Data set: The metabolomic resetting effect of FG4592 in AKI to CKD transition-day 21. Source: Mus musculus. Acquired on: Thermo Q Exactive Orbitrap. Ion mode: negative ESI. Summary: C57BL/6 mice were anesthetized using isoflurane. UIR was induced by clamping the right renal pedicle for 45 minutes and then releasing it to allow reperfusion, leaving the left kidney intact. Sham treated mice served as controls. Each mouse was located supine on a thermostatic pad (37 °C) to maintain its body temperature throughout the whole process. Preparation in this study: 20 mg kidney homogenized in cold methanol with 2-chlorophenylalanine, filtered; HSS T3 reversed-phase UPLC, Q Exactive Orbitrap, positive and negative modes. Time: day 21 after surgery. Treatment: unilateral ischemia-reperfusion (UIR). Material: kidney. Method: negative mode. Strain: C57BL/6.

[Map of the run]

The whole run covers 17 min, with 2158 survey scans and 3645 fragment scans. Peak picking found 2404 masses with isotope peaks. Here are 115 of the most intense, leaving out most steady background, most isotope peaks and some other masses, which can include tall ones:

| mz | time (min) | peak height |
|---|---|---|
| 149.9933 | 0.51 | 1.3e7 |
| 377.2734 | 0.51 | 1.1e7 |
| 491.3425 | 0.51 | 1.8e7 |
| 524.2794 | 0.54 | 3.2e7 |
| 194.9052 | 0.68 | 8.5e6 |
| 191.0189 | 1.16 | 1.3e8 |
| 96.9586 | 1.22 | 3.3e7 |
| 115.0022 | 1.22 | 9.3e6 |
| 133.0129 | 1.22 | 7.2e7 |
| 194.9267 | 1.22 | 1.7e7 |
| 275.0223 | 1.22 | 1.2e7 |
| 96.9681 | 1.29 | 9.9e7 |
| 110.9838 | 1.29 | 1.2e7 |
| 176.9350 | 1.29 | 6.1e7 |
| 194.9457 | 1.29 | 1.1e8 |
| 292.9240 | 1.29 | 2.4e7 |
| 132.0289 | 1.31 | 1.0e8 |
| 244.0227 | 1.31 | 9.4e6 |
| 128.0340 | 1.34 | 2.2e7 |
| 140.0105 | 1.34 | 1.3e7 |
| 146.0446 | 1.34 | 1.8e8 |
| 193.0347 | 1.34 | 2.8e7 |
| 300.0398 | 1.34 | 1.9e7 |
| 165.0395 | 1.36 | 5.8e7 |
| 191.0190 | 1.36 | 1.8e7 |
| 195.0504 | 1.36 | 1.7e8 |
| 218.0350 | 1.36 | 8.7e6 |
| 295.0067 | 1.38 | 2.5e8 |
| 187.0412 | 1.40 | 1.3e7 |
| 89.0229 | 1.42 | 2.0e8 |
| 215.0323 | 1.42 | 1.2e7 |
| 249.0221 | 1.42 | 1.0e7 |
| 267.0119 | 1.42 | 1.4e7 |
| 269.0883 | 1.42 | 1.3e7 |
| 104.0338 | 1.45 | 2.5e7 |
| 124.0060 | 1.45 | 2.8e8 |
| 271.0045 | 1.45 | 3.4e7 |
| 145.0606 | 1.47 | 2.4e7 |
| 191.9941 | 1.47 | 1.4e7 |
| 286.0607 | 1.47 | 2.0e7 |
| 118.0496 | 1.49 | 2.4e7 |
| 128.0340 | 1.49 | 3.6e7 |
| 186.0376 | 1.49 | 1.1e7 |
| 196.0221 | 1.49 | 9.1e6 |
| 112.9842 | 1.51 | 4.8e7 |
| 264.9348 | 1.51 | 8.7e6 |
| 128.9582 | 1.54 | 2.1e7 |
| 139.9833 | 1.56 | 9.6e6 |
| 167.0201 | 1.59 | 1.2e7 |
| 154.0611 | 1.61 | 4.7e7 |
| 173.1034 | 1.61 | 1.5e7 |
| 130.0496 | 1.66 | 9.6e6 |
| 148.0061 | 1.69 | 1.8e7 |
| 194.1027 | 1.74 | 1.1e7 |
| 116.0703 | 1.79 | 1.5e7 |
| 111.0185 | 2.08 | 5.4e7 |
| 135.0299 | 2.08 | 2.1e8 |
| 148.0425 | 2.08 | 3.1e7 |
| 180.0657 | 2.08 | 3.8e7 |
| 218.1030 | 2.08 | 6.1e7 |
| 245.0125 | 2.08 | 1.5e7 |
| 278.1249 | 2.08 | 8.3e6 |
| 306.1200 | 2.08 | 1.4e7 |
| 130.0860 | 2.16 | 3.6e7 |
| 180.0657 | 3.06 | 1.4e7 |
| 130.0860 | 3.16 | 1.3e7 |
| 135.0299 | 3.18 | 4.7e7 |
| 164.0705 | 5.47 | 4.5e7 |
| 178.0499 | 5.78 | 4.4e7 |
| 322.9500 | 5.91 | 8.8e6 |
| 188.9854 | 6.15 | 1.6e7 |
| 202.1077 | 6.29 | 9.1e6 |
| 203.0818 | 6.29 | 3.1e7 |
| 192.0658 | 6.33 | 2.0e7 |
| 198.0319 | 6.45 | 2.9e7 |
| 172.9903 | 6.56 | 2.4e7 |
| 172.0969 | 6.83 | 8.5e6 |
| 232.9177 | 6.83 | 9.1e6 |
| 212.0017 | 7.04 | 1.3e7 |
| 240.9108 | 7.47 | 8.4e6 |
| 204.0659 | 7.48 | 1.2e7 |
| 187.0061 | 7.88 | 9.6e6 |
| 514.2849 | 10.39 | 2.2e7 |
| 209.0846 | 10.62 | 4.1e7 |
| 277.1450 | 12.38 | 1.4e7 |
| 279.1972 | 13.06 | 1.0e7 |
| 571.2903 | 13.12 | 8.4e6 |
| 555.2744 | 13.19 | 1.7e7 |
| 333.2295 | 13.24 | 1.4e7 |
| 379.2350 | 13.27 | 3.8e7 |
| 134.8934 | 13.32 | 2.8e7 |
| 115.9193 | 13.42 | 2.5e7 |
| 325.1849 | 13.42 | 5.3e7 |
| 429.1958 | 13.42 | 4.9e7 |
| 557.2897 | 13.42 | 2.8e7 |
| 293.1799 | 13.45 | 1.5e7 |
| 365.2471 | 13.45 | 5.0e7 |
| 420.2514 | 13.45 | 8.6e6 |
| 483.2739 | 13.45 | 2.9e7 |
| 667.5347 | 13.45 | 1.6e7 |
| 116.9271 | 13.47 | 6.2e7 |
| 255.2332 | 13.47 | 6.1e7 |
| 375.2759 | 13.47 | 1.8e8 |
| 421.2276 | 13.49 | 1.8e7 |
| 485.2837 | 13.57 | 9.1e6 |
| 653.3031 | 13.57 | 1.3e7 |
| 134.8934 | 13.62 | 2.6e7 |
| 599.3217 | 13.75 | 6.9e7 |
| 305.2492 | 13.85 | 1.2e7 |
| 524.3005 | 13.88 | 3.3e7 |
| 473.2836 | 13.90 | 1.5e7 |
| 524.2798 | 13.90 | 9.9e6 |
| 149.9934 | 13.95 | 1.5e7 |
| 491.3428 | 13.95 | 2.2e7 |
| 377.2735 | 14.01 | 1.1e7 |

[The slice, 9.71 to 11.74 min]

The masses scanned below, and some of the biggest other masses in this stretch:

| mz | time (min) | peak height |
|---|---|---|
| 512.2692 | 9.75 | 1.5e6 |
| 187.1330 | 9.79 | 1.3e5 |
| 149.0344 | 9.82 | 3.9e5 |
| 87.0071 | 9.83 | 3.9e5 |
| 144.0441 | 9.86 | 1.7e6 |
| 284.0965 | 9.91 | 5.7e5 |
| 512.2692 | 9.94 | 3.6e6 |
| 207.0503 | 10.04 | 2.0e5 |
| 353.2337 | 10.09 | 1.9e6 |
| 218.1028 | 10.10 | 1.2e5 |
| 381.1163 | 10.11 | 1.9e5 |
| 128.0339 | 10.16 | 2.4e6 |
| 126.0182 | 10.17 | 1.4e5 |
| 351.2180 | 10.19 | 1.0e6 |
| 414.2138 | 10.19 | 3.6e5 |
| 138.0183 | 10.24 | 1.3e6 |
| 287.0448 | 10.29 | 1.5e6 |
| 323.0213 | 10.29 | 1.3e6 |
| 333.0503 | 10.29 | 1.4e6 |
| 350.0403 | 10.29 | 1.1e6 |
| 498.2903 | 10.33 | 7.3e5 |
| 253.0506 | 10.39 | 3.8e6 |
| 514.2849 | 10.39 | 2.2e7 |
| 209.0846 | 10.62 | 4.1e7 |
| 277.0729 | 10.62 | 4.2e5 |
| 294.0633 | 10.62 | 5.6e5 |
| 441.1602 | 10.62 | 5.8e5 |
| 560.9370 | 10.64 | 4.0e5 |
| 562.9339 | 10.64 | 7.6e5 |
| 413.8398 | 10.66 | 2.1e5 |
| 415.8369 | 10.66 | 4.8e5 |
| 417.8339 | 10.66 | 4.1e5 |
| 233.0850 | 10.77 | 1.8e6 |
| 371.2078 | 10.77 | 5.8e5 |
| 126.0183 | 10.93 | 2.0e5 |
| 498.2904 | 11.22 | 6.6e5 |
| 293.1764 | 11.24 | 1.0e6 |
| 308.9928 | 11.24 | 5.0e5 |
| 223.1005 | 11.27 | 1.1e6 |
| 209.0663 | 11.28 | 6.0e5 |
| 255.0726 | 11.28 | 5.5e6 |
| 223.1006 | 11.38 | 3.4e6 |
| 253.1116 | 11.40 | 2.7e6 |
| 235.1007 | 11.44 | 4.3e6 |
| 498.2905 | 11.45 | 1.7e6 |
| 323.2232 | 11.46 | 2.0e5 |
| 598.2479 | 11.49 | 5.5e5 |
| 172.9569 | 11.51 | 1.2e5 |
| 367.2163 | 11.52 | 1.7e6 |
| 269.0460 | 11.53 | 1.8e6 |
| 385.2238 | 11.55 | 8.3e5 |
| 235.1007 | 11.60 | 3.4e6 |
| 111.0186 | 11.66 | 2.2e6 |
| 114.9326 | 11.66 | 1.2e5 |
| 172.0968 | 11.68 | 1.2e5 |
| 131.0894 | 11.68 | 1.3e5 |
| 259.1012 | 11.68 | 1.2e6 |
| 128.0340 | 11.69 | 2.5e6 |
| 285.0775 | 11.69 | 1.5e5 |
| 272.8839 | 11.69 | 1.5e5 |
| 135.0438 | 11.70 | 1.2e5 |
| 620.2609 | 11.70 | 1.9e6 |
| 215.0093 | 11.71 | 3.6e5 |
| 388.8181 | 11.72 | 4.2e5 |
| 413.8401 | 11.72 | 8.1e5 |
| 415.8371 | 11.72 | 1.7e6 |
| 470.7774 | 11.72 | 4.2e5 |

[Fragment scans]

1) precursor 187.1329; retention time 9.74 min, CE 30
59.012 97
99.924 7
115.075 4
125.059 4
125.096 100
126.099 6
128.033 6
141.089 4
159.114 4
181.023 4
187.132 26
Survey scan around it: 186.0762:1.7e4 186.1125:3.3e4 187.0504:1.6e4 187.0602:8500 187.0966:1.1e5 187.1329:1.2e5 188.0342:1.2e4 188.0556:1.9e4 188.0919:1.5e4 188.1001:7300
[M-H]- of C10H20O3; best candidate, uncertain: 3-Hydroxydecanoic acid, CCCCCCCC(O)CC(=O)O. Estimated probability 0.62. The spectrum may be mixed.
Structure candidates for C10H20O3 [M-H]-, most likely first:
- 3-Hydroxydecanoic acid, CCCCCCCC(O)CC(=O)O 0.62
- not listed 0.38
Assigned peaks:
- 59.012 = C2H3O2-
- 115.075 = C6H11O2- loss of C4H8O
- 125.059 = C7H9O2-
- 125.096 = C8H13O- loss of C2H6O2
- 187.132 = C10H19O3- precursor

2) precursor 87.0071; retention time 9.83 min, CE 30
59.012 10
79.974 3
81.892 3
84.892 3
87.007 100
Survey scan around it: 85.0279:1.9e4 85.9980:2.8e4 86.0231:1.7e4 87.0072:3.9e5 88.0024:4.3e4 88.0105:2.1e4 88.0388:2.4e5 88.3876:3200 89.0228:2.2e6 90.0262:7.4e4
Likely inorganic or metal-containing ion. Estimated probability 0.65.

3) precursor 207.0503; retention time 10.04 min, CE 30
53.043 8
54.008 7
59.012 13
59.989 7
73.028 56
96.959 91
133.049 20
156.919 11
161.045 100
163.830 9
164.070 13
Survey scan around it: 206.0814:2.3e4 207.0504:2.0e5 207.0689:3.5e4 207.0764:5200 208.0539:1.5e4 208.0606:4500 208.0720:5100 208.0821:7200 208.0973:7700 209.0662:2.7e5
Ion formula C7H11O7-; adduct and structure open. Estimated probability 0.99.
Assigned peaks:
- 59.012 = C2H3O2-
- 73.028 = C3H5O2-
- 133.049 = C5H9O4- loss of C2H2O3
- 161.045 = C6H9O5- loss of CH2O2

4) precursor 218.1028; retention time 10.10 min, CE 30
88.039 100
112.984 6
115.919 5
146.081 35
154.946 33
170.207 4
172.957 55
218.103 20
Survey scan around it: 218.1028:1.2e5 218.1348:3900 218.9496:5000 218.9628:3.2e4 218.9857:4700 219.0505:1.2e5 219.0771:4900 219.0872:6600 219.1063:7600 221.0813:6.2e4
Ion formula C9H16NO5-; adduct and structure open. Estimated probability 0.98.
Assigned peaks:
- 88.039 = C3H6NO2-
- 146.081 = C6H12NO3- loss of C3H4O2
- 218.103 = C9H16NO5- precursor

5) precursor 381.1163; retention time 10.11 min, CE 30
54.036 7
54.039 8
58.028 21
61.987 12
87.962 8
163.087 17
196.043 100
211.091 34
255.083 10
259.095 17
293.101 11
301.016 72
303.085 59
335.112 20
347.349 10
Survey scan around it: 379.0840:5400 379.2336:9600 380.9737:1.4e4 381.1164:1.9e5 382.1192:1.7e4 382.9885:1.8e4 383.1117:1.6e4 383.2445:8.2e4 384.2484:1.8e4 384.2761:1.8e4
Losses from the precursor: CH2O2 to 335.112. By mass alone: 58.028 C2H4NO-, 54.036 C3H4N-. Formula: undetermined. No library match.

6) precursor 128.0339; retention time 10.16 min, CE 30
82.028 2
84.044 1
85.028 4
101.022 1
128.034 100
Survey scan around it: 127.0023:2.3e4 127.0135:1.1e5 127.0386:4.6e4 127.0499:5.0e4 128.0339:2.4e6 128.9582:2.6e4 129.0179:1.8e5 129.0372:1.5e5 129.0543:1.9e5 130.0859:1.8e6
Ion formula C5H6NO3-; adduct and structure open. Estimated probability 1.00.
Assigned peaks:
- 82.028 = C4H4NO- loss of CH2O2
- 84.044 = C4H6NO- loss of CO2
- 85.028 = C4H5O2- loss of HNCO
- 101.022 = C4H5O3- loss of HCN
- 128.034 = C5H6NO3- precursor

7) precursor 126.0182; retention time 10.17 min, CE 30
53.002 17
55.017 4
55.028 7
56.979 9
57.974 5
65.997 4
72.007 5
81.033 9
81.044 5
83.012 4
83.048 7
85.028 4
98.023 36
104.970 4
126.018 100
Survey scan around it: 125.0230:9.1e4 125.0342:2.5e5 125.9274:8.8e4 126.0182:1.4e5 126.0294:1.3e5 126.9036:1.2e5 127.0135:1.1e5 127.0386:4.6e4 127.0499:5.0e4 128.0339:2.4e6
Ion formula C5H4NO3-; adduct and structure open. Estimated probability 0.90.
Assigned peaks:
- 53.002 = C3HO- loss of C2H3NO2
- 55.017 = C3H3O- loss of C2HNO2
- 65.997 = C3NO- loss of C2H4O2
- 72.007 = C2H2NO2- loss of C3H2O
- 83.012 = C4H3O2- loss of HNCO
- 98.023 = C4H4NO2- loss of CO
- 126.018 = C5H4NO3- precursor

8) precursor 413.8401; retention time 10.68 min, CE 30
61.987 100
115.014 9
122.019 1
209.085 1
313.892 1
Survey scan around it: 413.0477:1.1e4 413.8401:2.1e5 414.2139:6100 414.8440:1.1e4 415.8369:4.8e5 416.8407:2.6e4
Likely inorganic or metal-containing ion. Estimated probability 0.65.

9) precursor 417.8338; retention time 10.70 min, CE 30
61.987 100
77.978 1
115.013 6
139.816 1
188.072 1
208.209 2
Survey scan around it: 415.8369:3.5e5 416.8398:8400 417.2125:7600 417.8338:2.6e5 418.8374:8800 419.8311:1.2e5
Likely inorganic or metal-containing ion. Estimated probability 0.65.

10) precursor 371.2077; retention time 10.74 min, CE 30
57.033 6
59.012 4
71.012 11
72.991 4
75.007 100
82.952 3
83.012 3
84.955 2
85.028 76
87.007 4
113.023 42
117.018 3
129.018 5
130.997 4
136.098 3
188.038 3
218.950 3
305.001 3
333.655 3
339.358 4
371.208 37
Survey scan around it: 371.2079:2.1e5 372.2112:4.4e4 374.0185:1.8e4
Ion C19H31O7-, likely [M-H]- of C19H32O7; structure open. Estimated probability 0.97.
Assigned peaks:
- 57.033 = C3H5O-
- 71.012 = C3H3O2-
- 75.007 = C2H3O3-
- 85.028 = C4H5O2-
- 113.023 = C5H5O3-
- 129.018 = C5H5O4-
- 371.208 = C19H31O7- precursor

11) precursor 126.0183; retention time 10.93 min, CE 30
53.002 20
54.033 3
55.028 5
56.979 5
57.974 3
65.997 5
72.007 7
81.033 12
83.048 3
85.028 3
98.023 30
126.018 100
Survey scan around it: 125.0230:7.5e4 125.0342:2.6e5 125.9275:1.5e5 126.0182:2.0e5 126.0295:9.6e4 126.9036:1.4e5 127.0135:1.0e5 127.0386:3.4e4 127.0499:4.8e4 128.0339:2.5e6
Ion formula C5H4NO3-; adduct and structure open. Estimated probability 0.90.
Assigned peaks:
- 53.002 = C3HO- loss of C2H3NO2
- 54.033 = C3H4N- loss of C2O3
- 65.997 = C3NO- loss of C2H4O2
- 72.007 = C2H2NO2- loss of C3H2O
- 98.023 = C4H4NO2- loss of CO
- 126.018 = C5H4NO3- precursor

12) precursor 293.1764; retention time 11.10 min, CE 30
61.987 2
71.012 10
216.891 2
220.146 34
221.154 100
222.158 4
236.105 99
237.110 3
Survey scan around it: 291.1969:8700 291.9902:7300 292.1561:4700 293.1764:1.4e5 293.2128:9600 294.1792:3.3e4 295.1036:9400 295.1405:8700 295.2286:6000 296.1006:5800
Ion C17H25O4-, likely [M-H]- of C17H26O4; structure open. Estimated probability 0.99.
Structure candidates for C17H26O4 [M-H]-, most likely first:
- CC(C)(C)C1=CC(O)(CCC(=O)O)C=C(C(C)(C)C)C1=O 0.37
- CCOC(=O)C1=CC(O)(C(C)(C)C)C(=O)C(C(C)(C)C)=C1 0.04
- (3,5-ditert-butyl-4-hydroxyphenyl) 3-hydroxypropanoate, CC(C)(C)c1cc(OC(=O)CCO)cc(C(C)(C)C)c1O 0.04
- not listed 0.55
Assigned peaks:
- 71.012 = C3H3O2-
- 221.154 = C14H21O2- loss of C3H4O2

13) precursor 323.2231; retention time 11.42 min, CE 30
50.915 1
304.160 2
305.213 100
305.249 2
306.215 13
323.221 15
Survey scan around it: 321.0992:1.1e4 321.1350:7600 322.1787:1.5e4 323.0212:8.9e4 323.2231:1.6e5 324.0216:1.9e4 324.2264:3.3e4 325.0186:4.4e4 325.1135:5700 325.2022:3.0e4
Ion C19H31O4-, likely [M-H]- of C19H32O4; structure open. This scan alone may not settle the call. Estimated probability 0.89.
Structure candidates for C19H32O4 [M-H]-, most likely first:
- CCCCCC=CCC1C(O)CC(=O)C1CCCCCC(=O)O 0.15
- CCCCCC=CCC1C2CC(OO2)C1CCCCCC(=O)O 0.12
- 5-butyl-2-(7-carboxyheptyl)cyclohex-3-ene-1-carboxylic acid, CCCCC1C=CC(CCCCCCCC(=O)O)C(C(=O)O)C1 0.08
- O=C(O)CCCCCCCC1=C(CCCCCCCC(=O)O)C1 (in silico) 0.03
- not listed 0.62
Assigned peaks:
- 305.213 = C19H29O3- loss of H2O
- 323.221 = C19H31O4- precursor

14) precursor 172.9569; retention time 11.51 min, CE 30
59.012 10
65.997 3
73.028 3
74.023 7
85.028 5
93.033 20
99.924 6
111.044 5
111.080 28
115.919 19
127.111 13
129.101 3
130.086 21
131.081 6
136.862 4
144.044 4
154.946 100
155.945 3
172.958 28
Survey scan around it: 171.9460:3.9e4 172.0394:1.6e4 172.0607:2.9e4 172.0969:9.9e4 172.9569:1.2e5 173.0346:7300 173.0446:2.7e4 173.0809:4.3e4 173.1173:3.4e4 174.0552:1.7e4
Losses from the precursor: H2O to 154.946. Formula: undetermined. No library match. The spectrum may be mixed.

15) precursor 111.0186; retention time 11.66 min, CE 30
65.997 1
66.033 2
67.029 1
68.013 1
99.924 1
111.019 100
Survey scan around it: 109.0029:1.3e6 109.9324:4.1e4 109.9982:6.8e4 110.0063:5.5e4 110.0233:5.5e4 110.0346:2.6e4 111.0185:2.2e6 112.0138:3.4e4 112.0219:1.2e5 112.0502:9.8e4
Ion C4H3N2O2-, likely [M-H]- of C4H4N2O2; structure open.

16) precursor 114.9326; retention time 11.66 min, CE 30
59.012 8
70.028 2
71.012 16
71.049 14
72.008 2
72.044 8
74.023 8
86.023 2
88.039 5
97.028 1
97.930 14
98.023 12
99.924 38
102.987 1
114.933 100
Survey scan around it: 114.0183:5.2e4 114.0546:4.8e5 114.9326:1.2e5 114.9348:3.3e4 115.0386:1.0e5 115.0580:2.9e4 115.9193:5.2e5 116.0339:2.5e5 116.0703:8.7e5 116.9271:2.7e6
Formula: undetermined. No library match. The spectrum may be mixed.

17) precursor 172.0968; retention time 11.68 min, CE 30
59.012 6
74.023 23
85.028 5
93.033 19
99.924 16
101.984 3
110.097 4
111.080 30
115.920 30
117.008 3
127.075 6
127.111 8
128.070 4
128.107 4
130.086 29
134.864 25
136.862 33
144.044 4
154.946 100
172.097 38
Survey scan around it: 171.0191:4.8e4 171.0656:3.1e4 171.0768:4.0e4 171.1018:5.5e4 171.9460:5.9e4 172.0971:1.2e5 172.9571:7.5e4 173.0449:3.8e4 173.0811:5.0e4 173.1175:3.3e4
Ion C8H14NO3-, likely [M-H]- of C8H15NO3; structure open. Much of the strong signal is not assigned to this ion. The spectrum may be mixed.

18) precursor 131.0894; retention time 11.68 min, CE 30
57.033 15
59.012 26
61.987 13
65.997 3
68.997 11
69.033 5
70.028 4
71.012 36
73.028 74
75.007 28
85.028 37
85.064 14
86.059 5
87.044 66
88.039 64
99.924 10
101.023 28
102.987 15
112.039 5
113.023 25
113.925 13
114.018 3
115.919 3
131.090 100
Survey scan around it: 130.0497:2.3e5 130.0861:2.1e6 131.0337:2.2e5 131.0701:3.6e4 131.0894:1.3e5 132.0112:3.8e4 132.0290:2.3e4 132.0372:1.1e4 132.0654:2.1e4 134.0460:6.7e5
Formula: undetermined. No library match. The spectrum may be mixed.

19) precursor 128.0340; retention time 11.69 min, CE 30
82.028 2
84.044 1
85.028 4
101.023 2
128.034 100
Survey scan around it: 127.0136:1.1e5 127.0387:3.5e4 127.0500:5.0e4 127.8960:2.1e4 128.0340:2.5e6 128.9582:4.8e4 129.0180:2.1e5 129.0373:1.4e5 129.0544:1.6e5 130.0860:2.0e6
Ion formula C5H6NO3-; adduct and structure open. This scan alone may not settle the call. Estimated probability 0.90.
Assigned peaks:
- 82.028 = C4H4NO- loss of CH2O2
- 84.044 = C4H6NO- loss of CO2
- 85.028 = C4H5O2- loss of HNCO
- 101.023 = C4H5O3- loss of HCN
- 128.034 = C5H6NO3- precursor

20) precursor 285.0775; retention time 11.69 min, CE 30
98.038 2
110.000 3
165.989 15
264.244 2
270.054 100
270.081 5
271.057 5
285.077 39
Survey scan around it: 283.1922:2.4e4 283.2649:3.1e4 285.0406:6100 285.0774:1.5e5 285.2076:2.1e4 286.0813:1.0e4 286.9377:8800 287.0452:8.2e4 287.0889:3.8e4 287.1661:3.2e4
Probably not a sample metabolite as such: iron adduct ion, FeC13H20NONa-. Estimated probability 0.64.

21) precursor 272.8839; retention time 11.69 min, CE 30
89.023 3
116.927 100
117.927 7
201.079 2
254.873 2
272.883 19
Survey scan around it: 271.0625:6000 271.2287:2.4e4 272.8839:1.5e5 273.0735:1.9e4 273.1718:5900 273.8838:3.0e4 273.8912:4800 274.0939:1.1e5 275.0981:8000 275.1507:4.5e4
Likely inorganic or metal-containing ion. This scan alone may not settle the call. Estimated probability 0.78.

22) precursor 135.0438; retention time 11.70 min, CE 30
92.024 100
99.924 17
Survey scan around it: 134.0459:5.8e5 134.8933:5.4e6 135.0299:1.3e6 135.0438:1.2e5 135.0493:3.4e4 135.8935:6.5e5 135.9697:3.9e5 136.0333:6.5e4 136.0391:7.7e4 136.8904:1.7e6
Ion C8H7O2-, likely [M-H]- of C8H8O2; structure open. Estimated probability 0.87. The spectrum may be mixed.
Structure candidates for C8H8O2 [M-H]-, most likely first:
- Phenylacetic acid, O=C(O)Cc1ccccc1 0.12
- 4-Hydroxyacetophenone, CC(=O)c1ccc(O)cc1 0.07
- 3-Hydroxyacetophenone, CC(=O)c1cccc(O)c1 0.06
- CC(O)=C1C=CC=CC1=O 0.04
- 4-Methylbenzoic acid, Cc1ccc(C(=O)O)cc1 0.03
- not listed 0.68

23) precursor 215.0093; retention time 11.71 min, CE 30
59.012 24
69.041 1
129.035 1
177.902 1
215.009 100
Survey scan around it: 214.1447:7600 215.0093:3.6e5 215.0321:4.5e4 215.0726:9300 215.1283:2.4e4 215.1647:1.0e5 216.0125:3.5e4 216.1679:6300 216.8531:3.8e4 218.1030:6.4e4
Likely inorganic or metal-containing ion. This scan alone may not settle the call. Estimated probability 0.78.

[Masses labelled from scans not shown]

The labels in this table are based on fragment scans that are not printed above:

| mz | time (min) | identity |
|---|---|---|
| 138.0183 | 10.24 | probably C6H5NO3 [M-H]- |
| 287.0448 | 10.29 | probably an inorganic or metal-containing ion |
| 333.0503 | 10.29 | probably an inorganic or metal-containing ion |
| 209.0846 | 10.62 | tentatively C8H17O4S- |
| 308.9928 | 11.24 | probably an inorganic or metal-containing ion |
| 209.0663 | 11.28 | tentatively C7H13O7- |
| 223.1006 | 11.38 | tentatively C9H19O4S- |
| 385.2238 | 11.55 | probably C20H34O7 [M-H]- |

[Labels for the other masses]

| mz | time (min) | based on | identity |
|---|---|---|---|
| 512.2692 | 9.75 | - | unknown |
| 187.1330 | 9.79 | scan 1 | tentatively 3-Hydroxydecanoic acid, C10H20O3 [M-H]- (the spectrum may be mixed) |
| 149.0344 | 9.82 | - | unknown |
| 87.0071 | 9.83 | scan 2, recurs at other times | probably an inorganic or metal-containing ion (perhaps background, or a peak's tail) |
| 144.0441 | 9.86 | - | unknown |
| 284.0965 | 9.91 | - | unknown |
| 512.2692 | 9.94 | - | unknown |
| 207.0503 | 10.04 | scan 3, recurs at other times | C7H11O7- (perhaps background, or a peak's tail) |
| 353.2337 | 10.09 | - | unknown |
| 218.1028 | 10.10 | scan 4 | C9H16NO5- |
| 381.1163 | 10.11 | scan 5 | unknown |
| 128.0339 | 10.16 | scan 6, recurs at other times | C5H6NO3- (perhaps background, or a peak's tail) |
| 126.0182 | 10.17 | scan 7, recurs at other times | C5H4NO3- (perhaps background, or a peak's tail) |
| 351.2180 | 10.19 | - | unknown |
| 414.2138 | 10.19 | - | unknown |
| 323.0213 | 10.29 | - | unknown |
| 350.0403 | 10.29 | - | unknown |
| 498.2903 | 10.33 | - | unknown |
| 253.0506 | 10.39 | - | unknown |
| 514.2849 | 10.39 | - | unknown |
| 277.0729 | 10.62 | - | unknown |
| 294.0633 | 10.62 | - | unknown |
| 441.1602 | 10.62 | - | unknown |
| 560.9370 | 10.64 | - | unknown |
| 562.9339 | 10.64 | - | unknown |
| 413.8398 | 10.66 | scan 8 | probably an inorganic or metal-containing ion |
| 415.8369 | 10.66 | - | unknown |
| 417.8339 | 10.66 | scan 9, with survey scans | probably an isotope peak of 415.8369 |
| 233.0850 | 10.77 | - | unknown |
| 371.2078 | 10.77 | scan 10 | probably C19H32O7 [M-H]- |
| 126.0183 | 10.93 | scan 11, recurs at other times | C5H4NO3- (perhaps background, or a peak's tail) |
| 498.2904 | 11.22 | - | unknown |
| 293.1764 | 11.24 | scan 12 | probably C17H26O4 [M-H]- |
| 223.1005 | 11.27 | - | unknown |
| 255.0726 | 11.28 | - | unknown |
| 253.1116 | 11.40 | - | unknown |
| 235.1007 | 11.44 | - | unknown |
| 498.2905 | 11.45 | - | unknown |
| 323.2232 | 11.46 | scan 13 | probably C19H32O4 [M-H]- |
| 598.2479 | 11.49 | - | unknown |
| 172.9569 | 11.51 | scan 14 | unknown |
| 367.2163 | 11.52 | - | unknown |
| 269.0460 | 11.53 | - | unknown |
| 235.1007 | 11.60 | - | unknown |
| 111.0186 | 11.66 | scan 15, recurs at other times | probably C4H4N2O2 [M-H]- (perhaps background, or a peak's tail) |
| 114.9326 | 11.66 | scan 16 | unknown |
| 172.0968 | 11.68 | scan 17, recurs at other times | probably C8H15NO3 [M-H]- (the spectrum may be mixed) (perhaps background, or a peak's tail) |
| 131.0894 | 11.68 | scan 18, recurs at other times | unknown (perhaps background, or a peak's tail) |
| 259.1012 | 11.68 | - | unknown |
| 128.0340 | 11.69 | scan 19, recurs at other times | probably C5H6NO3- (perhaps background, or a peak's tail) |
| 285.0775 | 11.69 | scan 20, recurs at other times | probably an iron adduct ion (perhaps background, or a peak's tail) |
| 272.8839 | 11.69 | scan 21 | probably an inorganic or metal-containing ion |
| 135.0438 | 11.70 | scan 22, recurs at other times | probably C8H8O2 [M-H]- (the spectrum may be mixed) (perhaps background, or a peak's tail) |
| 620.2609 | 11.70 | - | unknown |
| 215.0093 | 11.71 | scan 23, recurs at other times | probably an inorganic or metal-containing ion (perhaps background, or a peak's tail) |
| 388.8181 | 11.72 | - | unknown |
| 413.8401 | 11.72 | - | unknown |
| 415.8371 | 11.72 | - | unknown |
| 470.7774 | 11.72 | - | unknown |